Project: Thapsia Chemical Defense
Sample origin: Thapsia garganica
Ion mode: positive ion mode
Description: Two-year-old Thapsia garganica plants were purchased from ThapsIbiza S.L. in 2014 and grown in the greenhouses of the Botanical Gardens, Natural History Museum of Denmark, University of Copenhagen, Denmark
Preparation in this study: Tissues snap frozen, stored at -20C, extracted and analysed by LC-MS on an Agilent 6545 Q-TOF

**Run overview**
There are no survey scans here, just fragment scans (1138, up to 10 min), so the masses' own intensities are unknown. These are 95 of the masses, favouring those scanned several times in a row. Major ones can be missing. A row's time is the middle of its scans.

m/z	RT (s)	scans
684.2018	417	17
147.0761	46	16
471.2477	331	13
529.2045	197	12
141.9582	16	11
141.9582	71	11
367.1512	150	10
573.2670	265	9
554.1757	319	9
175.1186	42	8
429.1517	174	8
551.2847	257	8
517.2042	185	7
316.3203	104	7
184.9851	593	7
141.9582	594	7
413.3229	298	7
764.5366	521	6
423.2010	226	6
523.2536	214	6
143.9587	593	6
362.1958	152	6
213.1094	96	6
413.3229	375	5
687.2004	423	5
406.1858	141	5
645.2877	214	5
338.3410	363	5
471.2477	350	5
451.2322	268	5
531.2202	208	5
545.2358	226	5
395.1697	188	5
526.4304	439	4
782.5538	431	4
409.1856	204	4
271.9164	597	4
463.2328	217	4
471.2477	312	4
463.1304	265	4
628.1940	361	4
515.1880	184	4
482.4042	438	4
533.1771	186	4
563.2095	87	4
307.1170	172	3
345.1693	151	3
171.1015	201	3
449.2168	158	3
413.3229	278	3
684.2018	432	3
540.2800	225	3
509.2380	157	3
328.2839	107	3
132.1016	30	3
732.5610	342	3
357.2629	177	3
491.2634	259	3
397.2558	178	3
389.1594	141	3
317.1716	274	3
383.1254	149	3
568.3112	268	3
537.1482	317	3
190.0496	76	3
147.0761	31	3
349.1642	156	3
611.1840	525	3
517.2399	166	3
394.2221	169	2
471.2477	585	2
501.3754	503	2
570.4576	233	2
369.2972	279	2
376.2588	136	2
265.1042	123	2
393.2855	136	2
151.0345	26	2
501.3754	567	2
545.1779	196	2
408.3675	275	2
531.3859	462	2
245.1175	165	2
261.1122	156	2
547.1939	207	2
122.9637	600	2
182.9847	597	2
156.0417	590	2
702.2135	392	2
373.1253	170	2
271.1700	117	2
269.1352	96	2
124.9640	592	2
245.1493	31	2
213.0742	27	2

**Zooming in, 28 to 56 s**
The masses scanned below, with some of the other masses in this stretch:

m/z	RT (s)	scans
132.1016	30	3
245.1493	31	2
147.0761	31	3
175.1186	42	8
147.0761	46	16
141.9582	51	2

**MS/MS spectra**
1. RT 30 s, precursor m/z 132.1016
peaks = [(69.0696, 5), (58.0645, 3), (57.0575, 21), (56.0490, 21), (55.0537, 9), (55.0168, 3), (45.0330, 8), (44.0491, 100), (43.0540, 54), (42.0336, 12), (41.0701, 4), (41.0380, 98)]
Likely formula C6H13NO2 ([M+H]+, ion C6H14NO2+).
Fragment ions: 69.0696 = C5H9+ (loss of CH5NO2); 56.0490 = C3H6N+ (loss of C3H8O2); 55.0537 = C4H7+ (loss of C2H7NO2); 45.0330 = C2H5O+ (loss of C4H9NO); 44.0491 = C2H6N+ (loss of C4H8O2); 43.0540 = C3H7+ (loss of C3H7NO2); 42.0336 = C2H4N+ (loss of C4H10O2); 41.0380 = C3H5+ (loss of C3H9NO2)
Ranked candidates for C6H13NO2 [M+H]+: Leucine, CC(C)CC(N)C(=O)O, p=0.15; Norleucine, CCCCC(N)C(=O)O, p=0.06; something else, p=0.79

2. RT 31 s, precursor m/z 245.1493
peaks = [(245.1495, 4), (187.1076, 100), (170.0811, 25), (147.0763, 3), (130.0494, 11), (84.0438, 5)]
Likely formula C11H20N2O4 ([M+H]+, ion C11H21N2O4+). Likely class: Carboxylic acids and derivatives.
Fragment ions: 245.1495 = precursor; 187.1076 = C8H15N2O3+ (loss of C3H6O); 170.0811 = C8H12NO3+ (loss of C3H9NO); 130.0494 = C5H8NO3+; 84.0438 = C4H6NO+

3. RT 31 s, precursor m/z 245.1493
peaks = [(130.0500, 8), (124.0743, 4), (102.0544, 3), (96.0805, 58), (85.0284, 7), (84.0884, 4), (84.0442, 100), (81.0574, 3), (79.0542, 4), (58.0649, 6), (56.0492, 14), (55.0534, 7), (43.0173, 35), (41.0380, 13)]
Likely formula C11H20N2O4 ([M+H]+, ion C11H21N2O4+). Likely class: Carboxylic acids and derivatives.
Fragment ions: 130.0500 = C5H8NO3+; 124.0743 = C7H10NO+; 96.0805 = C6H10N+; 85.0284 = C4H5O2+; 84.0442 = C4H6NO+; 58.0649 = C3H8N+; 56.0492 = C3H6N+; 55.0534 = C4H7+; 43.0173 = C2H3O+; 41.0380 = C3H5+

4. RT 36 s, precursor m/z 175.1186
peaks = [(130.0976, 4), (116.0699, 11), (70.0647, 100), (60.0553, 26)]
Arginine, C6H14N4O2, [M+H]+, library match (level 2). SMILES N=C(N)NCCCC(N)C(=O)O. Class: Organic acids and derivatives > Carboxylic acids and derivatives.
Fragment ions: 130.0976 = C5H12N3O+ (loss of CH3NO); 116.0699 = C5H10NO2+ (*CCCC(N)C(=O)O); 70.0647 = C4H8N+

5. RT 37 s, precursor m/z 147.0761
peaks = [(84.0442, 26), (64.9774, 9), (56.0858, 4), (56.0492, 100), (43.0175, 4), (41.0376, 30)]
C5H10N2O3, [M+H]+: Glutamine or an isomer (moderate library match). N=C(O)CCC(N)C(=O)O. Class: Organic acids and derivatives > Carboxylic acids and derivatives.
Fragment ions: 84.0442 = C4H6NO+ (loss of CH5NO2); 56.0492 = C3H6N+ (loss of C2H5NO3); 41.0376 = C3H5+

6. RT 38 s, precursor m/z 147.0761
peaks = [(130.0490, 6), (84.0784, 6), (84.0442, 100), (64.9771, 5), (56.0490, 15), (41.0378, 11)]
C5H10N2O3, seen as [M+H]+. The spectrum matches Glutamine, N=C(O)CCC(N)C(=O)O (MSI level 2). (Organic acids and derivatives / Carboxylic acids and derivatives).
Fragment ions: 130.0490 = C5H8NO3+ (loss of NH3); 84.0442 = C4H6NO+ (loss of CH5NO2); 56.0490 = C3H6N+ (loss of C2H5NO3); 41.0378 = C3H5+

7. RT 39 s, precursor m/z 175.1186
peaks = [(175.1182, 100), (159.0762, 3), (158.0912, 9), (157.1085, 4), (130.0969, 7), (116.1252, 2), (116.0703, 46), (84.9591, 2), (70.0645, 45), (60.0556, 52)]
[M+H]+ of Arginine (C6H14N4O2); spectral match. N=C(N)NCCCC(N)C(=O)O. Class: Organic acids and derivatives / Carboxylic acids and derivatives.
Fragment ions: 175.1182 = precursor; 158.0912 = C6H12N3O2+ (loss of NH3); 157.1085 = C6H13N4O+ (loss of H2O); 130.0969 = C5H12N3O+ (loss of CH3NO); 116.0703 = C5H10NO2+ (*CCCC(N)C(=O)O); 70.0645 = C4H8N+

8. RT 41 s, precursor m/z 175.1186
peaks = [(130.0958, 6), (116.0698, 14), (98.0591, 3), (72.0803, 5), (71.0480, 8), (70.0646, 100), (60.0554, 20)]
[M+H]+, C6H14N4O2, N=C(N)NCCCC(N)C(=O)O, Arginine [level 2]. Class: Organic acids and derivatives / Carboxylic acids and derivatives.
Fragment ions: 116.0698 = C5H10NO2+ (*CCCC(N)C(=O)O); 72.0803 = C4H10N+; 71.0480 = C4H7O+; 70.0646 = C4H8N+

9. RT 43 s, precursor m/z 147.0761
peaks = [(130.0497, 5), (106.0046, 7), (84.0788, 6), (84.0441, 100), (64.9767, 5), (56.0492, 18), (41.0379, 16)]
Putatively Glutamine (C5H10N2O3, [M+H]+): N=C(O)CCC(N)C(=O)O. Compound class: Carboxylic acids and derivatives.
Fragment ions: 130.0497 = C5H8NO3+ (loss of NH3); 84.0441 = C4H6NO+ (loss of CH5NO2); 56.0492 = C3H6N+ (loss of C2H5NO3); 41.0379 = C3H5+

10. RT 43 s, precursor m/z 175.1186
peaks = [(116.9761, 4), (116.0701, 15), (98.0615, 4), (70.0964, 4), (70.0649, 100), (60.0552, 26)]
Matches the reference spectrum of Arginine. Formula C6H14N4O2, ion [M+H]+, structure N=C(N)NCCCC(N)C(=O)O. Belongs to Organic acids and derivatives / Carboxylic acids and derivatives.
Fragment ions: 116.0701 = C5H10NO2+ (*CCCC(N)C(=O)O); 70.0649 = C4H8N+

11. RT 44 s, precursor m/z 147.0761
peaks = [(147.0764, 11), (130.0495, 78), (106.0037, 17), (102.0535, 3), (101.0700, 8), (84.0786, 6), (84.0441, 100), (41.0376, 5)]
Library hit: Glutamine; C5H10N2O3; [M+H]+; N=C(O)CCC(N)C(=O)O. Belongs to Carboxylic acids and derivatives.
Fragment ions: 147.0764 = precursor; 130.0495 = C5H8NO3+ (loss of NH3); 102.0535 = C4H8NO2+ (loss of CH3NO); 101.0700 = C4H9N2O+ (loss of CH2O2); 84.0441 = C4H6NO+ (loss of CH5NO2)

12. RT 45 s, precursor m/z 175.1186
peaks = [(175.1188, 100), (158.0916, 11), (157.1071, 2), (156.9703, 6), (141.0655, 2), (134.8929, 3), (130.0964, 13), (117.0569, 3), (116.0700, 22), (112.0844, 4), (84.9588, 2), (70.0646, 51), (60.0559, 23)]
Level 2: Arginine | C6H14N4O2 | [M+H]+ | N(CCCC(N)C(=O)O)C(=N)N. (Organic acids and derivatives / Carboxylic acids and derivatives).
Fragment ions: 175.1188 = precursor; 158.0916 = C6H12N3O2+ (loss of NH3); 157.1071 = C6H13N4O+ (loss of H2O); 130.0964 = C5H12N3O+ (loss of CH3NO); 116.0700 = C5H10NO2+ (*CCCC(N)C(=O)O); 70.0646 = C4H8N+

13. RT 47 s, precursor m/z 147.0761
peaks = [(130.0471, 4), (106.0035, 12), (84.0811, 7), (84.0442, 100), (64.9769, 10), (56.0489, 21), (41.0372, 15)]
[M+H]+, C5H10N2O3, N=C(O)CCC(N)C(=O)O, Glutamine [level 2]. Belongs to Organic acids and derivatives / Carboxylic acids and derivatives.
Fragment ions: 84.0442 = C4H6NO+ (loss of CH5NO2); 56.0489 = C3H6N+ (loss of C2H5NO3)

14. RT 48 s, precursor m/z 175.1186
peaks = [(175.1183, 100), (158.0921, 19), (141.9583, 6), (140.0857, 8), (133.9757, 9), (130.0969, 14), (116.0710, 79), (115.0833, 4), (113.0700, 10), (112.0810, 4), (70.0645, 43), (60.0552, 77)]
Arginine, C6H14N4O2, [M+H]+, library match (level 2). SMILES N=C(N)NCCCC(N)C(=O)O. (Carboxylic acids and derivatives).
Fragment ions: 175.1183 = precursor; 158.0921 = C6H12N3O2+ (loss of NH3); 130.0969 = C5H12N3O+ (loss of CH3NO); 116.0710 = C5H10NO2+ (*CCCC(N)C(=O)O); 113.0700 = C5H9N2O+ (loss of CH6N2O); 70.0645 = C4H8N+

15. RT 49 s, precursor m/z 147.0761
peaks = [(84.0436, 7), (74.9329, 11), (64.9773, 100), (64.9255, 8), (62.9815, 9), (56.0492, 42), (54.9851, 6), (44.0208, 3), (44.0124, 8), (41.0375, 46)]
Composition C5H11N2O3+; not identified further. A better scan would help confirm this. Much of the strong signal is not assigned to this ion.

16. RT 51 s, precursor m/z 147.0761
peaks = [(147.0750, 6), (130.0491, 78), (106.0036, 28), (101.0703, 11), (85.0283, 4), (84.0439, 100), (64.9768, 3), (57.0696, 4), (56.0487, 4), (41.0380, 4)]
Likely Glutamine, NC(=O)CCC(N)C(=O)O (C5H10N2O3, [M+H]+). Likely class: Carboxylic acids and derivatives.
Fragment ions: 147.0750 = precursor; 130.0491 = C5H8NO3+ (loss of NH3); 101.0703 = C4H9N2O+ (loss of CH2O2); 85.0283 = C4H5O2+ (loss of CH6N2O); 84.0439 = C4H6NO+ (loss of CH5NO2); 56.0487 = C3H6N+ (loss of C2H5NO3)
Ranked candidates for C5H10N2O3 [M+H]+: Glutamine, NC(=O)CCC(N)C(=O)O, p=0.88; something else, p=0.12

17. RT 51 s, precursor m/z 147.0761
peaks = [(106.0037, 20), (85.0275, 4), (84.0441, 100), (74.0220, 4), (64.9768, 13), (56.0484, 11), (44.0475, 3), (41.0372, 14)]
Likely Glutamine, NC(=O)CCC(N)C(=O)O (C5H10N2O3, [M+H]+). Likely class: Carboxylic acids and derivatives. A better scan would help confirm this.
Fragment ions: 84.0441 = C4H6NO+ (loss of CH5NO2); 56.0484 = C3H6N+ (loss of C2H5NO3)
Ranked candidates for C5H10N2O3 [M+H]+: Glutamine, NC(=O)CCC(N)C(=O)O, p=0.82; something else, p=0.18

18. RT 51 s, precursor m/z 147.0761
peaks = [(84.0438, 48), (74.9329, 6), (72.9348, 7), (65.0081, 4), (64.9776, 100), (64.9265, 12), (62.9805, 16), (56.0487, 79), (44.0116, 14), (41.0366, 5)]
Composition C5H11N2O3+; not identified further. A better scan would help confirm this. Much of the strong signal is not assigned to this ion.

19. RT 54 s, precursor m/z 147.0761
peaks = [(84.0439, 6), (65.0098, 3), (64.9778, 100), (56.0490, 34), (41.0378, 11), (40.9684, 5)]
Composition C5H11N2O3+; not identified further. Much of the strong signal is not assigned to this ion.

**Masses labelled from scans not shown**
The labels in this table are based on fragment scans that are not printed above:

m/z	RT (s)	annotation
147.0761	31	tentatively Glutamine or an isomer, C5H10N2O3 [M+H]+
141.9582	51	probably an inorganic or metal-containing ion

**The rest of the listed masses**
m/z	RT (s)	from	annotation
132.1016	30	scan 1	probably C6H13NO2 [M+H]+
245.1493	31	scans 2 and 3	probably C11H20N2O4 [M+H]+
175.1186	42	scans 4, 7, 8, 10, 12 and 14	putatively Arginine, C6H14N4O2 [M+H]+
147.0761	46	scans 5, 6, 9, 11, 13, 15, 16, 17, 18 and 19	putatively Glutamine, C5H10N2O3 [M+H]+